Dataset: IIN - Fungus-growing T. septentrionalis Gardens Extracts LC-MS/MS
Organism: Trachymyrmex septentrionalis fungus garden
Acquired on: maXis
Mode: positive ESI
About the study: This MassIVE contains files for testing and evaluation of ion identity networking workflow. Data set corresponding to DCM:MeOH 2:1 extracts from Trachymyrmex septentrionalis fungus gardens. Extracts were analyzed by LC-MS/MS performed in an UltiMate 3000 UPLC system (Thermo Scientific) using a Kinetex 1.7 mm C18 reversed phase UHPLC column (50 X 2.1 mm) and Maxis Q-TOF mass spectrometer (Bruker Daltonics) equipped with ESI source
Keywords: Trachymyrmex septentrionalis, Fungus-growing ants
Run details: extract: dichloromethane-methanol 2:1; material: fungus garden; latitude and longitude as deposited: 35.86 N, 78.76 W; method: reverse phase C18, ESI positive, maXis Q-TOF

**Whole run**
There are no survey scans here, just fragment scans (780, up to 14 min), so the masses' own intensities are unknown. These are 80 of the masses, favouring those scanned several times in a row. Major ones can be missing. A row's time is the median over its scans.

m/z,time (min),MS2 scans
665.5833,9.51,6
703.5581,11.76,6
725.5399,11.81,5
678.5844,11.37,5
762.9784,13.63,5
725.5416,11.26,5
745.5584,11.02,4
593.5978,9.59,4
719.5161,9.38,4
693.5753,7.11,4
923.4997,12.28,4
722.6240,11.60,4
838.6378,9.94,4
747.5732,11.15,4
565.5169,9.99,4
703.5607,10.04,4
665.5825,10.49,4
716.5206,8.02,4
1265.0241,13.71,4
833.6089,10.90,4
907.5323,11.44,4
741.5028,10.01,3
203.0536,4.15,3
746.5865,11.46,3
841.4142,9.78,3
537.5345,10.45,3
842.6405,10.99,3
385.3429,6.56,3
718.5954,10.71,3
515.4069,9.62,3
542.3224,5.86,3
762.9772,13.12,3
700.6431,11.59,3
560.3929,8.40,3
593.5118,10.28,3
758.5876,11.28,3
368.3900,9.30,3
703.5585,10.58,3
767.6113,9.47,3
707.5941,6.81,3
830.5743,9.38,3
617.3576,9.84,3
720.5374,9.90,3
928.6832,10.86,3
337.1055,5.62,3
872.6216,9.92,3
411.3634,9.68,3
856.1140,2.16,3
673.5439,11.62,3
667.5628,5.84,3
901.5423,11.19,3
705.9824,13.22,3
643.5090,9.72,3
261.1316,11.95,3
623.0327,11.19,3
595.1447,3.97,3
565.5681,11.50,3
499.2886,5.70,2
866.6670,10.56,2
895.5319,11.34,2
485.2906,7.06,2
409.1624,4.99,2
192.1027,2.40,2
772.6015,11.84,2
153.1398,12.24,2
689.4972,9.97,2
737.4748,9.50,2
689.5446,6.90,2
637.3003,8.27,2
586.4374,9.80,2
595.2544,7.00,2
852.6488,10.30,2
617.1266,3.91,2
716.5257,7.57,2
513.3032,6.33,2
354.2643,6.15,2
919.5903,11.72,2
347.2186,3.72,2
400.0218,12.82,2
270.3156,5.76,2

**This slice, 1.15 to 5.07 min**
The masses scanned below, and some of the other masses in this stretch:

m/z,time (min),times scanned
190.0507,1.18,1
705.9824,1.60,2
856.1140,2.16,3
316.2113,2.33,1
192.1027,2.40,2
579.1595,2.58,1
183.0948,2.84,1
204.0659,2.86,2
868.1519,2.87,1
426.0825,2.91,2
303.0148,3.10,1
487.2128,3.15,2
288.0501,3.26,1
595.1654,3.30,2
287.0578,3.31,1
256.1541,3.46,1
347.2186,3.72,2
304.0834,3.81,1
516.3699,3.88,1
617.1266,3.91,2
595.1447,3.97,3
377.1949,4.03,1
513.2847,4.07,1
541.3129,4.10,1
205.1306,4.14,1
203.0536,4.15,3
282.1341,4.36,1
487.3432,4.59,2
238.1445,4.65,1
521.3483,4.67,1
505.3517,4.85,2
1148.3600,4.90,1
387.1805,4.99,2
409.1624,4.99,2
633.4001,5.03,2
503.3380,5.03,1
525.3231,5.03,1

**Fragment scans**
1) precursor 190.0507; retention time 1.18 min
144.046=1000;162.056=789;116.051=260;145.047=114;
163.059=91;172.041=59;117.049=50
Kynurenic acid, C10H7NO3, [M+H]+, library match (level 2). SMILES O=C(O)c1cc(O)c2ccccc2n1.
Fragment ions: 116.051: C8H6N+ (loss of C2H2O3); 144.046: C9H6NO+ (loss of CH2O2); 162.056: C9H8NO2+ (loss of CO)

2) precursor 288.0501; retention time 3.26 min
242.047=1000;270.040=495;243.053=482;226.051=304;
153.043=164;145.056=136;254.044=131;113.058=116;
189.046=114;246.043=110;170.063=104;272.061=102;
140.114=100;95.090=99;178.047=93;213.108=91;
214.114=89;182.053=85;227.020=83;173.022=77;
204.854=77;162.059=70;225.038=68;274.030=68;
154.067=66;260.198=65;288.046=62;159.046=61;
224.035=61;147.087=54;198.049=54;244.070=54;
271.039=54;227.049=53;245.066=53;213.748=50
Likely formula C14H9NO6 ([M+H]+, ion C14H10NO6+).
Fragment ions: 226.051: C13H8NO3+ (loss of CH2O3); 242.047: C13H8NO4+ (loss of CH2O2); 270.040: C14H8NO5+ (loss of H2O)

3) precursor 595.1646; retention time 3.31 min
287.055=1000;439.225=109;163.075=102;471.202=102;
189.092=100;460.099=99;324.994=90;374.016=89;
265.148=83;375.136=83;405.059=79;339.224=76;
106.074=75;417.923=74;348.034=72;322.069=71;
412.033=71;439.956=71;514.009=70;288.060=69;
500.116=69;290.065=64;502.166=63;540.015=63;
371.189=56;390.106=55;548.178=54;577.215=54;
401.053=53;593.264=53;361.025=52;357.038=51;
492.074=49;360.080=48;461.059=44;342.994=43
Ion formula C27H31O15+; adduct and structure open. Class: Flavonoids.
Fragment ions: 163.075: C10H11O2+; 189.092: C12H13O2+; 287.055: C15H11O6+; 342.994: C12H7O12+; 361.025: C9H13O15+; 461.059: C17H17O15+

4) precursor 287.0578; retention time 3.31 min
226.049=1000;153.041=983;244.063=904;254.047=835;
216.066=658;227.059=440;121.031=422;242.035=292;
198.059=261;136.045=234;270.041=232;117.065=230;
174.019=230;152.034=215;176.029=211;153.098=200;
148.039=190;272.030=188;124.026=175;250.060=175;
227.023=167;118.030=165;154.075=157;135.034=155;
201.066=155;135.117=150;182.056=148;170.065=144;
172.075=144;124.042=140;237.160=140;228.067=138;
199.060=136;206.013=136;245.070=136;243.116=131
Ion formula C8H15O11+; adduct and structure open. Possibly formed in the source. Some main peaks are unassigned, so the spectrum may be mixed.

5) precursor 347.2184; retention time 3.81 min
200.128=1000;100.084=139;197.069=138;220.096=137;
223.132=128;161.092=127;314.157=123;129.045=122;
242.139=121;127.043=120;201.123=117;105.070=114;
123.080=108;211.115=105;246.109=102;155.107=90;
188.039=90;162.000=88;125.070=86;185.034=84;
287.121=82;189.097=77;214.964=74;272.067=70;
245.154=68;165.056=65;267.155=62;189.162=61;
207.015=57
By mass alone: 155.107 C9H15O2+, 105.070 C8H9+. No formula scored well. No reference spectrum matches.

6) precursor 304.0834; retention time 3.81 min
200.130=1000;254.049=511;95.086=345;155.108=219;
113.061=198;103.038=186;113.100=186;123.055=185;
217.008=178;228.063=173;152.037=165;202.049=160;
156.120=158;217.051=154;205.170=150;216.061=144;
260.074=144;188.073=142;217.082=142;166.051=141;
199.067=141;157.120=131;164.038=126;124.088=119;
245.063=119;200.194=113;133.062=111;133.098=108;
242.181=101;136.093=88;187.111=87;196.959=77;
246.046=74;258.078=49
By mass alone: 113.061 C6H9O2+, 103.038 C4H7O3+, 95.086 C7H11+. No formula scored well. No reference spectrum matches.

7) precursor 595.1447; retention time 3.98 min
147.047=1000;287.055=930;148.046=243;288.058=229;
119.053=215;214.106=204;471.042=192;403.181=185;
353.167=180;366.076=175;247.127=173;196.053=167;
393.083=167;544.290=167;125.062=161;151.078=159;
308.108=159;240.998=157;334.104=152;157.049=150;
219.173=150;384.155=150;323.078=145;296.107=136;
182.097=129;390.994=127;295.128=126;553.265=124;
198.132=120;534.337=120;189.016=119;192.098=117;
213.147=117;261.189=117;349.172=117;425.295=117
Ion formula C30H27O13+; adduct and structure open. Some main peaks are unassigned, so the spectrum may be mixed.

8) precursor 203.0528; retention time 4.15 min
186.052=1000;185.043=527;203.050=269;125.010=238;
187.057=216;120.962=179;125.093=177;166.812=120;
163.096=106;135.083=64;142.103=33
Ion formula C12H11OS+; adduct and structure open. A better scan would help confirm this. Some main peaks are unassigned, so the spectrum may be mixed.

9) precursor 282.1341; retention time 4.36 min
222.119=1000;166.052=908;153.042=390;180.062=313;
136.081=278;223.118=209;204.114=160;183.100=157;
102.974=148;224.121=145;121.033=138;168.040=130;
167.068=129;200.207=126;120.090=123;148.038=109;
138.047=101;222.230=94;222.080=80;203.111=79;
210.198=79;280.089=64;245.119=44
Ion formula probably C14H20NO5+. Some main peaks are unassigned, so the spectrum may be mixed.

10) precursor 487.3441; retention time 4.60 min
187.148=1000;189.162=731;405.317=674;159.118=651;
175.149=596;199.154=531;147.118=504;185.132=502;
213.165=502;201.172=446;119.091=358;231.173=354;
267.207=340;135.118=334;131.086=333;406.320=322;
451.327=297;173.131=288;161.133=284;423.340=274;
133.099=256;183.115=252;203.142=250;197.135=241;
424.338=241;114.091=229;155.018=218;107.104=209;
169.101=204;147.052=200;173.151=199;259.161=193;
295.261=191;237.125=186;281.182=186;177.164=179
Ion formula probably C30H47O5+.

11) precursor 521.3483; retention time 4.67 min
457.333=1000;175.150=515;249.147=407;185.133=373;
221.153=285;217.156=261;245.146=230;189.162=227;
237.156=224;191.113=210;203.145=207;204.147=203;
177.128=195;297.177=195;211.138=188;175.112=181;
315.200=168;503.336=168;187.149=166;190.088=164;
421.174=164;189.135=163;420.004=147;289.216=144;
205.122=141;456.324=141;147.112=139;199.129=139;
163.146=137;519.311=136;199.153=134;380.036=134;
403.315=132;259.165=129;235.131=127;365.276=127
Ion formula probably C30H49O7+. Another ion of the same compound would help confirm this. Some main peaks are unassigned, so the spectrum may be mixed.

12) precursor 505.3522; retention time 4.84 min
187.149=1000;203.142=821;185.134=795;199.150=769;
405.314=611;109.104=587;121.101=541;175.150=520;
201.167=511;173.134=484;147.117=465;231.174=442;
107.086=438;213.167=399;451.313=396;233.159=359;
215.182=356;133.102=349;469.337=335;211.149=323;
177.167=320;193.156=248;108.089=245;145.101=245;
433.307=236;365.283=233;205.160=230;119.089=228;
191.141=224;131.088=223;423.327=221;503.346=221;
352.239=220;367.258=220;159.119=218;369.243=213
Ion formula C30H49O6+; adduct and structure open.

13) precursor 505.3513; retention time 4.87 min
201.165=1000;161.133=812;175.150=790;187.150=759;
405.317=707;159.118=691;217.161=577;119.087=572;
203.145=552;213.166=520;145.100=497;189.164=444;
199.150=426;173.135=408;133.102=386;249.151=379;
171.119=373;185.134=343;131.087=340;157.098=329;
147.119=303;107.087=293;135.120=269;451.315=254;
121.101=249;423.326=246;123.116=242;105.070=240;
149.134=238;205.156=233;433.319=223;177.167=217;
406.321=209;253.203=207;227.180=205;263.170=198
Ion formula C30H49O6+; adduct and structure open. A better scan would help confirm this.

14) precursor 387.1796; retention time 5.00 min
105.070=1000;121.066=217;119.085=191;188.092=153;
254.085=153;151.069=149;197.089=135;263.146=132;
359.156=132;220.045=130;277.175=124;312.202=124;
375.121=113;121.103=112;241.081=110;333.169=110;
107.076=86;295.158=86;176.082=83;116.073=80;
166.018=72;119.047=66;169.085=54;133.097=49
Likely formula C22H26O6 ([M+H]+, ion C22H27O6+).

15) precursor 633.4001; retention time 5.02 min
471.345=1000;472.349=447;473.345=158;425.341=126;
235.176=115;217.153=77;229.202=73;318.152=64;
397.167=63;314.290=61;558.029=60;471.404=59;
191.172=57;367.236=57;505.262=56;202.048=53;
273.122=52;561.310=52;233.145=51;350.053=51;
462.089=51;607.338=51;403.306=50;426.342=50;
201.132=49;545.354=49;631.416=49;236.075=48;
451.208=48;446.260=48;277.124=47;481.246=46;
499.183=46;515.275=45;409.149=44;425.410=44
Likely formula C36H56O9 ([M+H]+, ion C36H57O9+). A better scan would help confirm this.
Chance of each structure for C36H56O9 [M+H]+: CC1(C(=O)OC2OC(CO)C(O)C(O)C2O)CCC2(C)CCC3(C)C(=CC(=O)C4C5(C)CCC(O)C(C)(C)C5CCC43C)C2C1, p=0.15; CC1(C)CCC2(C(=O)OC3OC(CO)C(O)C(O)C3O)CCC3(C)C(=CC(=O)C4C5(C)CCC(O)C(C)(C)C5CCC43C)C2C1, p=0.04; something else, p=0.81
Fragment ions: 277.124: C19H17O2+; 403.306: C22H43O6+; 409.149: C20H25O9+; 425.341: C29H45O2+; 425.410: C31H53+; 471.345: C30H47O4+; 473.345: C26H49O7+; 481.246: C25H37O9+; 561.310: C31H45O9+ (loss of C5H12)

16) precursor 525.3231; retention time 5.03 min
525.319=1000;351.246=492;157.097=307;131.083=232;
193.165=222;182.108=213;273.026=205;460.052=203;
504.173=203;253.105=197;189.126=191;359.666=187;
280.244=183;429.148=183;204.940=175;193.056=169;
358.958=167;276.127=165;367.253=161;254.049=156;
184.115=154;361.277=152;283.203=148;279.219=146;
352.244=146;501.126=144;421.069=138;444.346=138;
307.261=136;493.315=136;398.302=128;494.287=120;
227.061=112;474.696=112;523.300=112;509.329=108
Ion formula probably C30H46NaO6+. Another ion of the same compound would help confirm this. Some main peaks are unassigned, so the spectrum may be mixed.

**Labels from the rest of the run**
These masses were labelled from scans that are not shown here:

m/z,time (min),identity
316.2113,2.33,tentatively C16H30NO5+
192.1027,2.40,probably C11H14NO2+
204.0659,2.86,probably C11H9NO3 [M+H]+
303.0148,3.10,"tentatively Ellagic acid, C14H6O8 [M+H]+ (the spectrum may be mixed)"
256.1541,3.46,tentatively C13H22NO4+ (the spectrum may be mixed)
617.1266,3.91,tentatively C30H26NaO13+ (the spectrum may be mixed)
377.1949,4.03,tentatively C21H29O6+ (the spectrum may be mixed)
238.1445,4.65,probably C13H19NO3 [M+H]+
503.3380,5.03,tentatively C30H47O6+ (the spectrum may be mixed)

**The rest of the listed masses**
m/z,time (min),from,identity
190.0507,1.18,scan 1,"putatively Kynurenic acid, C10H7NO3 [M+H]+"
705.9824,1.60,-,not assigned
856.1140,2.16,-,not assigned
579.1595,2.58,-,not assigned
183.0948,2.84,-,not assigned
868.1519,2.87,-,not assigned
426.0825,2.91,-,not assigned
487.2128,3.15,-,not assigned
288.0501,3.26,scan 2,probably C14H9NO6 [M+H]+
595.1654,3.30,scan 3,C27H31O15+
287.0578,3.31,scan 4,probably C8H15O11+ (the spectrum may be mixed)
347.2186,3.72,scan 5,not assigned
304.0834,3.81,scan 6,not assigned
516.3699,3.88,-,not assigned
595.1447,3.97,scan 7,probably C30H27O13+ (the spectrum may be mixed)
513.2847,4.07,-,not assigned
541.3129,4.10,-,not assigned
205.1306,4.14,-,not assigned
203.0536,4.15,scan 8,probably C12H11OS+ (the spectrum may be mixed)
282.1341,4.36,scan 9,tentatively C14H20NO5+ (the spectrum may be mixed)
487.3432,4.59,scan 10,tentatively C30H47O5+
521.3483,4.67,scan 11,tentatively C30H49O7+ (the spectrum may be mixed)
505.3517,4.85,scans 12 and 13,probably C30H49O6+
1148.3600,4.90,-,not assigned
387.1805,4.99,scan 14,probably C22H26O6 [M+H]+
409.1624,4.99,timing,probably [M+Na]+ of the molecule that gives 387.1805 (C22H26O6)
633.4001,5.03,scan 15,probably C36H56O9 [M+H]+
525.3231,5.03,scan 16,tentatively C30H46NaO6+ (the spectrum may be mixed)

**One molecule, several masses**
- At 4.99 min, 2 masses probably come from one molecule, C22H26O6: 387.1805 [M+H]+ and 409.1624 [M+Na]+.